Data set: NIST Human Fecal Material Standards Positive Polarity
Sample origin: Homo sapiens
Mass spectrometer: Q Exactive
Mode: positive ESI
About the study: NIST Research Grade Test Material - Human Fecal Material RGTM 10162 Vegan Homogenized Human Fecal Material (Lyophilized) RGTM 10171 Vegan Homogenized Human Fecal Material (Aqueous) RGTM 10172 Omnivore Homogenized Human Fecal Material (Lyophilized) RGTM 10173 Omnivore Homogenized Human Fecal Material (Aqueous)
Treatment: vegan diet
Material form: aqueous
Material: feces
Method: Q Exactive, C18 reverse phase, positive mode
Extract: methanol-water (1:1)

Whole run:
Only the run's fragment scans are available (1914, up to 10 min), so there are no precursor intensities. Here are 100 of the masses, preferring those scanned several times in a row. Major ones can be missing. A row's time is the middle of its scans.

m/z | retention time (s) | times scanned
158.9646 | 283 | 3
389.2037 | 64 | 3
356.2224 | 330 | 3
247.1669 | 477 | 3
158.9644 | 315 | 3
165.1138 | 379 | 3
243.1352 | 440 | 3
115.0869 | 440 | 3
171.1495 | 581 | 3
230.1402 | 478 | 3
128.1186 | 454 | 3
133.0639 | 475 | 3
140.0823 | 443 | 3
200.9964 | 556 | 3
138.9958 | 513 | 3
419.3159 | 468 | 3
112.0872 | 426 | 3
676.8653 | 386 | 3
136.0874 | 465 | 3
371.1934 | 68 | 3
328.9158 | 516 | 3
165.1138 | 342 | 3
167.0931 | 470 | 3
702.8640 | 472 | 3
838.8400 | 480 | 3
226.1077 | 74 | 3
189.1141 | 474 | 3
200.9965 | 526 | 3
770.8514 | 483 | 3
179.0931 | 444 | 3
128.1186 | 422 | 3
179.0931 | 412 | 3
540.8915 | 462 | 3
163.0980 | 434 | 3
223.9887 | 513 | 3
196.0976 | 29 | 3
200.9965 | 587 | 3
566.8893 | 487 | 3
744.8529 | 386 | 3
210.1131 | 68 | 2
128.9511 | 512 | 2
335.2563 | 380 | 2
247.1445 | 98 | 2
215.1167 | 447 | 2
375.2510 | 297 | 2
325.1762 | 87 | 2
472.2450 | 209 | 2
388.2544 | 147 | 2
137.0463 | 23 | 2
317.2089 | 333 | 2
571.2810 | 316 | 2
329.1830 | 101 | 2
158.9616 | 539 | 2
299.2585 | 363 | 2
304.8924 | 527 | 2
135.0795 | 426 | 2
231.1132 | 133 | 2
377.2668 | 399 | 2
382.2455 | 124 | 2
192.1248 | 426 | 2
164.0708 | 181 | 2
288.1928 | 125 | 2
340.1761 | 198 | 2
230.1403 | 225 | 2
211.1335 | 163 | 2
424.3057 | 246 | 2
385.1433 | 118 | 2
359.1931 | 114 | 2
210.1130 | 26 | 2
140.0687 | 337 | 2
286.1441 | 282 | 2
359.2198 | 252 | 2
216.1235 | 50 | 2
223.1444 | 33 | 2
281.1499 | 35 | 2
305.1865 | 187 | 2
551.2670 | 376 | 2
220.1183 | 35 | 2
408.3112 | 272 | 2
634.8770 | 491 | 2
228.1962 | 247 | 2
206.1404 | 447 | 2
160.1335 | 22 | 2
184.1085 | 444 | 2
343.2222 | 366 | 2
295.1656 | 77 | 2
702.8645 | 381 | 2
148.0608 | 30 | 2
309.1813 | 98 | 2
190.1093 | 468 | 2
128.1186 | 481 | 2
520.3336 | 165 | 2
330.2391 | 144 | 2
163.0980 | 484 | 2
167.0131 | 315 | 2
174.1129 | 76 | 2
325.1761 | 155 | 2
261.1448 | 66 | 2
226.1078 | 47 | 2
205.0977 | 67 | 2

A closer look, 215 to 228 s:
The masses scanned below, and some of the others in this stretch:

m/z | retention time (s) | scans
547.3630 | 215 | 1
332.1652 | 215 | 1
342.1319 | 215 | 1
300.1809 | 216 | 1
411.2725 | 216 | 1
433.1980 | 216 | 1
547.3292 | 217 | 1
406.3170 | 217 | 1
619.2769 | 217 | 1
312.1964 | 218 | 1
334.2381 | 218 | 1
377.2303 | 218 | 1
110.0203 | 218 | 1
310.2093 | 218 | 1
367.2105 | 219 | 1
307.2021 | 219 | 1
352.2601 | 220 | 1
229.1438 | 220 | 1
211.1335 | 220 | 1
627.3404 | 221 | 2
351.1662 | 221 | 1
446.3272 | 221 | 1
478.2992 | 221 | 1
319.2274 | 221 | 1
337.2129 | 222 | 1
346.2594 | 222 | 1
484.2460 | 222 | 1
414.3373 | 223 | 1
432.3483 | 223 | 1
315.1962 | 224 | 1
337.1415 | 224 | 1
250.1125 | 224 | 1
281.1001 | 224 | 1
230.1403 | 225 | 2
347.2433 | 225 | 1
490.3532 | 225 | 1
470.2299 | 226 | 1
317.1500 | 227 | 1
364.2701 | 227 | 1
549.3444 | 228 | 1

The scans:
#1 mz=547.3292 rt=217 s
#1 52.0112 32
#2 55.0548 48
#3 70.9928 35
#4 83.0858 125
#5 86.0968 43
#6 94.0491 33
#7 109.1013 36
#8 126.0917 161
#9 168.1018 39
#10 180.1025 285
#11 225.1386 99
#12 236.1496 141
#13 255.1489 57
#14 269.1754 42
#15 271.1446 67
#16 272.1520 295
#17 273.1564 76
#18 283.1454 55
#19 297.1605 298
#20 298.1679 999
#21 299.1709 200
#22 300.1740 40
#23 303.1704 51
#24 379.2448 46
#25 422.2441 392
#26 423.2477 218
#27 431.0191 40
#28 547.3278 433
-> Likely formula C32H42N4O4 ([M+H]+, ion C32H43N4O4+). A better scan would help confirm this. (p = 0.71).
Peak assignments: 547.3278: C32H43N4O4+ (precursor) | 422.2441: C25H32N3O3+ | 303.1704: C17H23N2O3+ | 298.1679: C18H22N2O2+• | 297.1605: C18H21N2O2+ | 283.1454: C17H19N2O2+ | 272.1520: C16H20N2O2+• | 271.1446: C16H19N2O2+ | 269.1754: C15H25O4+ | 255.1489: C16H19N2O+ | 225.1386: C15H17N2+ | 180.1025: C10H14NO2+ | 126.0917: C7H12NO+ | 86.0968: C5H12N+ | 83.0858: C6H11+ | 55.0548: C4H7+

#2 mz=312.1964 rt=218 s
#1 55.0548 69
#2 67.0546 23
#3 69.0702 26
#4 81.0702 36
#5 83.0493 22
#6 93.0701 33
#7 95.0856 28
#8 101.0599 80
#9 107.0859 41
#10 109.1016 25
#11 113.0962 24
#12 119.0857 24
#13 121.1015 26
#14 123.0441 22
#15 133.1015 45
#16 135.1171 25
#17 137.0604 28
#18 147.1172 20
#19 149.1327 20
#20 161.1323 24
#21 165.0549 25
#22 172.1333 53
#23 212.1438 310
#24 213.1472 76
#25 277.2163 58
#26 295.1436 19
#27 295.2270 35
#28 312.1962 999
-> Tentative composition C20H26NO2+. (p = 0.54).
Peak assignments: 312.1962: C20H26NO2+ (precursor) | 212.1438: C15H18N+ | 172.1333: C9H18NO2+ | 161.1323: C12H17+ | 149.1327: C11H17+ | 147.1172: C11H15+ | 137.0604: C8H9O2+ | 135.1171: C10H15+ | 133.1015: C10H13+ | 123.0441: C7H7O2+ | 121.1015: C9H13+ | 119.0857: C9H11+ | 113.0962: C7H13O+ | 109.1016: C8H13+ | 107.0859: C8H11+ | 101.0599: C5H9O2+ | 95.0856: C7H11+ | 93.0701: C7H9+ | 83.0493: C5H7O+ | 81.0702: C6H9+ | 69.0702: C5H9+ | 67.0546: C5H7+ | 55.0548: C4H7+

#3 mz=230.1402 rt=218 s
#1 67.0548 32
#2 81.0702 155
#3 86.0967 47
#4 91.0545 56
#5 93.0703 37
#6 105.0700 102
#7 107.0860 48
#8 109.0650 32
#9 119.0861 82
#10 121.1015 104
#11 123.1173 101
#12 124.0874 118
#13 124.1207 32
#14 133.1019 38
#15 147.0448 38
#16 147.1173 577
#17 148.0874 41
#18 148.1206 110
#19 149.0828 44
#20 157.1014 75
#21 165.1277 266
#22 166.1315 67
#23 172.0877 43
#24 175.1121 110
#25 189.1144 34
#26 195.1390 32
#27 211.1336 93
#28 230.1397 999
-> Likely formula C12H15N5 ([M+H]+, ion C12H16N5+). A better scan would help confirm this. (p = 0.84).
Peak assignments: 230.1397: C12H16N5+ (precursor) | 189.1144: C10H13N4+ | 172.0877: C10H10N3+ | 149.0828: C7H9N4+ | 148.0874: C8H10N3+ | 124.0874: C6H10N3+ | 121.1015: C9H13+ | 119.0861: C9H11+ | 107.0860: C8H11+ | 105.0700: C8H9+ | 93.0703: C7H9+ | 91.0545: C7H7+ | 86.0967: C5H12N+ | 81.0702: C6H9+ | 67.0548: C5H7+
Chance of each structure for C12H15N5 [M+H]+: 39% Cc1cc(C)nc(Nc2nc(C)cc(C)n2)n1 | 5% Cc1cc(Nc2cc(C)nc(C)n2)nc(C)n1 | 4% Cc1cc(Nc2nc(C)cc(C)n2)nc(C)n1 (in silico) | 52% other

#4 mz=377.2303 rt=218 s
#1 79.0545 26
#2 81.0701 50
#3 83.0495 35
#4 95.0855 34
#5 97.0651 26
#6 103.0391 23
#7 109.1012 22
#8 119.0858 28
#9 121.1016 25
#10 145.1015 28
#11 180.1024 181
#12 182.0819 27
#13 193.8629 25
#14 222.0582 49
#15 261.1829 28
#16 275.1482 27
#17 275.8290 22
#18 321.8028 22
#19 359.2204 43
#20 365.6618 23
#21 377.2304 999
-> Tentative composition C20H34NaO5+. A better scan would help confirm this.

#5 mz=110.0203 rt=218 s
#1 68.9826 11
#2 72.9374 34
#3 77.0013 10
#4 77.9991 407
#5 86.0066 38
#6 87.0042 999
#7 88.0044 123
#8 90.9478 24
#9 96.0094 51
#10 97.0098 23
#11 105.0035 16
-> Reads as inorganic or metal-containing ion. A better scan would help confirm this. (p = 0.89)

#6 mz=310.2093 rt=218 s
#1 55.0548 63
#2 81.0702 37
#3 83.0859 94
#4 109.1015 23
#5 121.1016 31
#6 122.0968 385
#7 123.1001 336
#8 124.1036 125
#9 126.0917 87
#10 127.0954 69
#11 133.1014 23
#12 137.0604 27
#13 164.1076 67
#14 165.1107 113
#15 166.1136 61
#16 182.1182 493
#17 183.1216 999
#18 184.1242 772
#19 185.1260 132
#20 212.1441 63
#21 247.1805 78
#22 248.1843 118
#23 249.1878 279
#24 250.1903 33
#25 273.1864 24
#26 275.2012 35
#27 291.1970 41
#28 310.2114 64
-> Fragments with one fitting formula: 126.0917 C7H12NO+, 83.0859 C6H11+, 55.0548 C4H7+.

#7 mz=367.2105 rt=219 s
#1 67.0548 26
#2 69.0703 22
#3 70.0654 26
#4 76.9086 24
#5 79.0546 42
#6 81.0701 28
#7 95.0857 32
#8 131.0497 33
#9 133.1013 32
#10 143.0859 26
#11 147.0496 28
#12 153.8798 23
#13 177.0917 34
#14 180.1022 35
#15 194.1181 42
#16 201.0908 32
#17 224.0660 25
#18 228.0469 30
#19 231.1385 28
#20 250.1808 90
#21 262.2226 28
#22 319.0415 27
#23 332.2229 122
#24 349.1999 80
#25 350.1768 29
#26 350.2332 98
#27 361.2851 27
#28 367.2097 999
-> Precursor loses H2O to 349.1999. Fragments with one fitting formula: 143.0859 C11H11+, 133.1013 C10H13+, 95.0857 C7H11+, 81.0701 C6H9+, 79.0546 C6H7+, 70.0654 C4H8N+, 69.0703 C5H9+, 67.0548 C5H7+.

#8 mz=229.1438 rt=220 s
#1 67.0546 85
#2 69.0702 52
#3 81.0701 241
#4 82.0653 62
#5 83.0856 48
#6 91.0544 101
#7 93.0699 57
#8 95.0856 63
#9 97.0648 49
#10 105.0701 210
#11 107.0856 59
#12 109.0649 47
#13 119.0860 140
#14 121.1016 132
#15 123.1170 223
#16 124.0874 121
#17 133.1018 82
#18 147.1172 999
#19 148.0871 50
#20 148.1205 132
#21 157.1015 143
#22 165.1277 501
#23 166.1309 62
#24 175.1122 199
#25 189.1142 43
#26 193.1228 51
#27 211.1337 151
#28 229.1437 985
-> Likely the lipid FA 12:2;O2 (C12H20O4, [M+H]+). (p = 0.75).
Peak assignments: 229.1437: C12H21O4+ (precursor) | 211.1337: C12H19O3+ | 193.1228: C12H17O2+ | 175.1122: C12H15O+ | 165.1277: C11H17O+ | 157.1015: C12H13+ | 147.1172: C11H15+ | 133.1018: C10H13+ | 123.1170: C9H15+ | 121.1016: C9H13+ | 119.0860: C9H11+ | 109.0649: C7H9O+ | 107.0856: C8H11+ | 105.0701: C8H9+ | 97.0648: C6H9O+ | 95.0856: C7H11+ | 93.0699: C7H9+ | 91.0544: C7H7+ | 83.0856: C6H11+ | 81.0701: C6H9+ | 69.0702: C5H9+ | 67.0546: C5H7+

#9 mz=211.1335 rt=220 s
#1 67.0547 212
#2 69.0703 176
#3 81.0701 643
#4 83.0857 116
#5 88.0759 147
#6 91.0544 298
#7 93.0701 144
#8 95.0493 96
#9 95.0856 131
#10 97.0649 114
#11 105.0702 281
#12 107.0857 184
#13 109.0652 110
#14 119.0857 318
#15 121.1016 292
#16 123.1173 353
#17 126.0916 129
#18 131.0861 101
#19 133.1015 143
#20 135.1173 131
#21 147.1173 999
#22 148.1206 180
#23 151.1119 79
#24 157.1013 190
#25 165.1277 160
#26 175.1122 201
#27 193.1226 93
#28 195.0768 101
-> Elutes with scan 8, and the two masses fit one molecule, C12H20O4, as [M+H]+ there and [M+H-H2O]+ here. A weak lead: FA 12:2;O2, C12H20O4, [M+H-H2O]+. (p = 0.57).
Peak assignments: 193.1226: C12H17O2+ | 175.1122: C12H15O+ | 165.1277: C11H17O+ | 157.1013: C12H13+ | 151.1119: C10H15O+ | 147.1173: C11H15+ | 135.1173: C10H15+ | 133.1015: C10H13+ | 131.0861: C10H11+ | 123.1173: C9H15+ | 121.1016: C9H13+ | 119.0857: C9H11+ | 109.0652: C7H9O+ | 107.0857: C8H11+ | 105.0702: C8H9+ | 97.0649: C6H9O+ | 95.0856: C7H11+ | 95.0493: C6H7O+ | 93.0701: C7H9+ | 91.0544: C7H7+ | 83.0857: C6H11+ | 81.0701: C6H9+ | 69.0703: C5H9+ | 67.0547: C5H7+

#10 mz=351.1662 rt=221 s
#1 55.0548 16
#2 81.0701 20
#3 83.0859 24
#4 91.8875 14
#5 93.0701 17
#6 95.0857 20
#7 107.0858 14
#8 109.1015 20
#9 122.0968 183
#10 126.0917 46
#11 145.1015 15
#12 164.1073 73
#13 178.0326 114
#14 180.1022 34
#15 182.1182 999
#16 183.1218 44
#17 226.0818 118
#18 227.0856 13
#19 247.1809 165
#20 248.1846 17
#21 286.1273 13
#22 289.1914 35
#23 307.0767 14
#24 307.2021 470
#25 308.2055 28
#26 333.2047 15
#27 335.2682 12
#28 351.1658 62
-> Fragments with one fitting formula: 164.1073 C10H14NO+, 122.0968 C8H12N+.

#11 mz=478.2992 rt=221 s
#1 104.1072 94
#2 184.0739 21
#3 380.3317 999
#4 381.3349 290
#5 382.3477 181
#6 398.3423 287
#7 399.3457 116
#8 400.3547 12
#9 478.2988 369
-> Tentative composition C27H44NO4S+. (p = 0.63).
Peak assignments: 478.2988: C27H44NO4S+ (precursor) | 398.3423: C27H44NO+ | 382.3477: C27H44N+ | 380.3317: C27H42N+ | 104.1072: C5H14NO+

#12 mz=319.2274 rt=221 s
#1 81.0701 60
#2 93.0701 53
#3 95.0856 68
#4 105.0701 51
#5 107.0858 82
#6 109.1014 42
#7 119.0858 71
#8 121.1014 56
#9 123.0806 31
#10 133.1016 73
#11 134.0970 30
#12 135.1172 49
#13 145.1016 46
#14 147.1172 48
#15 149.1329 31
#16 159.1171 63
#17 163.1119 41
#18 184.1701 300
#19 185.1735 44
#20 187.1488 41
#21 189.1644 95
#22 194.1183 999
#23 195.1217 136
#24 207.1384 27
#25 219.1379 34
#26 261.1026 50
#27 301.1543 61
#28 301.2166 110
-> Ion formula C20H31O3+; adduct and structure open. Some main peaks are unassigned, so the spectrum may be mixed.

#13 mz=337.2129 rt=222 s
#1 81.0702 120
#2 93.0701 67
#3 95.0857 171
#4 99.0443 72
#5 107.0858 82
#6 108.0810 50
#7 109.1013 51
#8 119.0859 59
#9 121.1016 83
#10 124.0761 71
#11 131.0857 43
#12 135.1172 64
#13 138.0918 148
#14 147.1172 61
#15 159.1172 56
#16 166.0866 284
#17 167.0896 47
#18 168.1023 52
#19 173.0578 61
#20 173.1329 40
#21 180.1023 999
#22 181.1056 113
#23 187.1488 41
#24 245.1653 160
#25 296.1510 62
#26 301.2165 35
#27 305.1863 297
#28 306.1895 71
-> Precursor loses CH4O to 305.1863. Candidate ion formulas, none certain: C18H29N2O4+, score 0.50. The first would be C18H28N2O4 as [M+H]+. Assuming C18H29N2O4+: peaks explained: 305.1863 C17H25N2O3+, 245.1653 C15H21N2O+, 187.1488 C14H19+, 180.1023 C10H14NO2+, 168.1023 C9H14NO2+, 166.0866 C9H12NO2+, 159.1172 C12H15+, 147.1172 C11H15+, 138.0918 C8H12NO+, 135.1172 C10H15+, 131.0857 C10H11+, 124.0761 C7H10NO+, 121.1016 C9H13+, 119.0859 C9H11+, 109.1013 C8H13+, 108.0810 C7H10N+, 107.0858 C8H11+, 99.0443 C5H7O2+, 95.0857 C7H11+, 93.0701 C7H9+, 81.0702 C6H9+.

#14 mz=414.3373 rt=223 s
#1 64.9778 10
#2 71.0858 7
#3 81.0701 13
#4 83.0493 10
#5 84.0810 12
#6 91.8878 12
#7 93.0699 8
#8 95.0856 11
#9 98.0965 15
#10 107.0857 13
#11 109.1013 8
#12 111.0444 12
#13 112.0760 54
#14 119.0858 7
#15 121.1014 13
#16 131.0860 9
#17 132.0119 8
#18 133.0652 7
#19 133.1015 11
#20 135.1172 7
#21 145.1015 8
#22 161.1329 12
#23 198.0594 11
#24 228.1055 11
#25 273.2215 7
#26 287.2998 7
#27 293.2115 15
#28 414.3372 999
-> Tentative composition C27H44NO2+. (p = 0.79).
Peak assignments: 414.3372: C27H44NO2+ (precursor) | 273.2215: C19H29O+ | 161.1329: C12H17+ | 145.1015: C11H13+ | 135.1172: C10H15+ | 133.1015: C10H13+ | 133.0652: C9H9O+ | 131.0860: C10H11+ | 121.1014: C9H13+ | 119.0858: C9H11+ | 112.0760: C6H10NO+ | 111.0444: C6H7O2+ | 109.1013: C8H13+ | 107.0857: C8H11+ | 98.0965: C6H12N+ | 95.0856: C7H11+ | 93.0699: C7H9+ | 84.0810: C5H10N+ | 83.0493: C5H7O+ | 81.0701: C6H9+ | 71.0858: C5H11+

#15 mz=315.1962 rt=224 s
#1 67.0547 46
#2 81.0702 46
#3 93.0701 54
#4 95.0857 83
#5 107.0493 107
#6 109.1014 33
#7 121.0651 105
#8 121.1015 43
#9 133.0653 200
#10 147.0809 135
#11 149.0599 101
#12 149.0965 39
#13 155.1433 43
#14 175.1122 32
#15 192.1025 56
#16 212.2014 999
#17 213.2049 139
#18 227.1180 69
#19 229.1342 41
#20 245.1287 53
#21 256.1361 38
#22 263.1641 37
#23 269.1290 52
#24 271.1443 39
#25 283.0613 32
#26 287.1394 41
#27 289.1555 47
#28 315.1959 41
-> Ion formula C20H27O3+; adduct and structure open. Another ion of the same compound would help confirm this. Some main peaks are unassigned, so the spectrum may be mixed.

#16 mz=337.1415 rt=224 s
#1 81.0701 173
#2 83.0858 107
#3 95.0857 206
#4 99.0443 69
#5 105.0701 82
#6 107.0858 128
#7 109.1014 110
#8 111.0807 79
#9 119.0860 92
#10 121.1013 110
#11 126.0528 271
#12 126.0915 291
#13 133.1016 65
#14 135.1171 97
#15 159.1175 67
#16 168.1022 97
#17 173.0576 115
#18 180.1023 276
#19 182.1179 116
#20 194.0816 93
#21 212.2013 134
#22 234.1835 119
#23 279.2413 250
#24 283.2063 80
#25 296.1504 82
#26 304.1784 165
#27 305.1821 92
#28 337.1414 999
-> Fragments with one fitting formula: 159.1175 C12H15+, 135.1171 C10H15+, 133.1016 C10H13+, 126.0915 C7H12NO+, 121.1013 C9H13+, 119.0860 C9H11+, 111.0807 C7H11O+, 109.1014 C8H13+, 107.0858 C8H11+, 105.0701 C8H9+, 99.0443 C5H7O2+, 95.0857 C7H11+, 83.0858 C6H11+, 81.0701 C6H9+.

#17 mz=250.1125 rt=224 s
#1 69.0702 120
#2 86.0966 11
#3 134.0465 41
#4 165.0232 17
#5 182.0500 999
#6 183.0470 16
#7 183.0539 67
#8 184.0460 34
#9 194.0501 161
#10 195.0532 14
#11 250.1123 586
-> Tentatively N-(3-methylbut-2-enyl)-2-methylsulfanyl-7H-purin-6-amine, CSc1nc(NCC=C(C)C)c2[nH]cnc2n1 (C11H15N5S, [M+H]+). (p = 0.62).
Peak assignments: 250.1123: C11H16N5S+ (precursor) | 194.0501: C7H8N5S+ | 182.0500: C6H8N5S+ | 134.0465: C5H4N5+ | 69.0702: C5H9+
Chance of each structure for C11H15N5S [M+H]+: 62% N-(3-methylbut-2-enyl)-2-methylsulfanyl-7H-purin-6-amine, CSc1nc(NCC=C(C)C)c2[nH]cnc2n1 | 38% other

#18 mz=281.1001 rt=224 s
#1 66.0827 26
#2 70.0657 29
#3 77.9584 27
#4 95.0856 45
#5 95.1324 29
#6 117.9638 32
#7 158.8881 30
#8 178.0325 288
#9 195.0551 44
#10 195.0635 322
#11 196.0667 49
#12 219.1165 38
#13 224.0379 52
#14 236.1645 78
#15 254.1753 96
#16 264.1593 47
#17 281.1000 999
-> Tentative composition C12H18NaO6+.

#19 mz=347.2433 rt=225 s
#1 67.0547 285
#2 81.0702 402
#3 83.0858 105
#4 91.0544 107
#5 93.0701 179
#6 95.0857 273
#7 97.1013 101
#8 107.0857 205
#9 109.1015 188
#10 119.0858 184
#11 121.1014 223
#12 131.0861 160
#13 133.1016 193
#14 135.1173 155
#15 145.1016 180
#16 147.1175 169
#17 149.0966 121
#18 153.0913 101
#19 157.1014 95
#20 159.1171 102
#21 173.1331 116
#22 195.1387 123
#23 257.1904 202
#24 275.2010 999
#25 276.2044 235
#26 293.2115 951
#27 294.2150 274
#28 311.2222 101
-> Likely formula C18H34O6 ([M+H]+, ion C18H35O6+). (p = 0.99).
Peak assignments: 311.2222: C18H31O4+ | 293.2115: C18H29O3+ | 275.2010: C18H27O2+ | 257.1904: C18H25O+ | 173.1331: C13H17+ | 159.1171: C12H15+ | 157.1014: C12H13+ | 153.0913: C9H13O2+ | 149.0966: C10H13O+ | 147.1175: C11H15+ | 145.1016: C11H13+ | 135.1173: C10H15+ | 133.1016: C10H13+ | 131.0861: C10H11+ | 121.1014: C9H13+ | 119.0858: C9H11+ | 109.1015: C8H13+ | 107.0857: C8H11+ | 97.1013: C7H13+ | 95.0857: C7H11+ | 93.0701: C7H9+ | 91.0544: C7H7+ | 83.0858: C6H11+ | 81.0702: C6H9+ | 67.0547: C5H7+

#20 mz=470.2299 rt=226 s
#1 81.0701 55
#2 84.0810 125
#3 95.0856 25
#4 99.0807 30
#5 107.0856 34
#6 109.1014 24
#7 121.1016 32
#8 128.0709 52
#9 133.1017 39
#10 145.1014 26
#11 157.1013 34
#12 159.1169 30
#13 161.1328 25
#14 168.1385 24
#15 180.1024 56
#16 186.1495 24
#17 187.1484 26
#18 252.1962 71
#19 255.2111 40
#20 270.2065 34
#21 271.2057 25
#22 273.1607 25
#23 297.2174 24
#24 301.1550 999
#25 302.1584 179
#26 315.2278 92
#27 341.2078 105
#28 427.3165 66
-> Fragments with one fitting formula: 128.0709 C6H10NO2+, 84.0810 C5H10N+, 81.0701 C6H9+. Candidate ion formulas, none certain: C20H37N3NaO6S+, score 0.12.

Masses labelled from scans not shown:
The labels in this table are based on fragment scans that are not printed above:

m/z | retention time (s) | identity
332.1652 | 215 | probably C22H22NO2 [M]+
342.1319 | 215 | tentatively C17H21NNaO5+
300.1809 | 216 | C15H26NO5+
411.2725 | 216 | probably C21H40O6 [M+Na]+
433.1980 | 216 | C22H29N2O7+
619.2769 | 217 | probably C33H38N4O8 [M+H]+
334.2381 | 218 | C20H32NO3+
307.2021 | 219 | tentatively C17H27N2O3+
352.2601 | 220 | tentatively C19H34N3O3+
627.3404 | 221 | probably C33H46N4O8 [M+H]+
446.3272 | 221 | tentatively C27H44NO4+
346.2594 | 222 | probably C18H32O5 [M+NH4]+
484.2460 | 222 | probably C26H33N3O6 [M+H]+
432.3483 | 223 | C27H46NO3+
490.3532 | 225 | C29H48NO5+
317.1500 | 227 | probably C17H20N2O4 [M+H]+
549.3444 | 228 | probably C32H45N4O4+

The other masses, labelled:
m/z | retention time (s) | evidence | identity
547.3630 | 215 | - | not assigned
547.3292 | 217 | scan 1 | probably C32H42N4O4 [M+H]+
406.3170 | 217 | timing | probably [M+NH4]+ of the molecule that gives 411.2725 (C21H40O6)
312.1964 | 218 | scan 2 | tentatively C20H26NO2+
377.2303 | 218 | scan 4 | tentatively C20H34NaO5+
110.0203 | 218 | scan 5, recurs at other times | probably an inorganic or metal-containing ion (perhaps background, or a peak's tail)
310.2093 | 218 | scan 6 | not assigned
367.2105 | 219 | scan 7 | not assigned
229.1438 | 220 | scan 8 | likely FA 12:2;O2, C12H20O4 [M+H]+
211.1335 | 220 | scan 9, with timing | probably [M+H-H2O]+ of the molecule that gives 229.1438 (likely FA 12:2;O2)
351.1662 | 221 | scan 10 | not assigned
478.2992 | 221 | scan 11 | tentatively C27H44NO4S+
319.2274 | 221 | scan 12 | probably C20H31O3+ (the spectrum may be mixed)
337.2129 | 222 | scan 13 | not assigned
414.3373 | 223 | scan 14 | tentatively C27H44NO2+
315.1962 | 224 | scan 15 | probably C20H27O3+ (the spectrum may be mixed)
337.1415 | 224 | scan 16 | not assigned
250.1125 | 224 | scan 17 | tentatively N-(3-methylbut-2-enyl)-2-methylsulfanyl-7H-purin-6-amine, C11H15N5S [M+H]+
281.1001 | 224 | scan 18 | tentatively C12H18NaO6+
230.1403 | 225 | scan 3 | probably C12H15N5 [M+H]+
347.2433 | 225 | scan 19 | probably C18H34O6 [M+H]+
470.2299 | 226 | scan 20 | not assigned
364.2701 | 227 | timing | probably [M+NH4]+ of the molecule that gives 347.2433 (C18H34O6)

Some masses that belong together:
- At 216 s, 2 masses probably come from one molecule, C21H40O6: 411.2725 [M+Na]+ and 406.3170 [M+NH4]+.
- At 220 s, 2 masses probably come from one molecule, likely FA 12:2;O2 (C12H20O4): 229.1438 [M+H]+ and 211.1335 [M+H-H2O]+.
- At 225 s, 2 masses probably come from one molecule, C18H34O6: 347.2433 [M+H]+ and 364.2701 [M+NH4]+.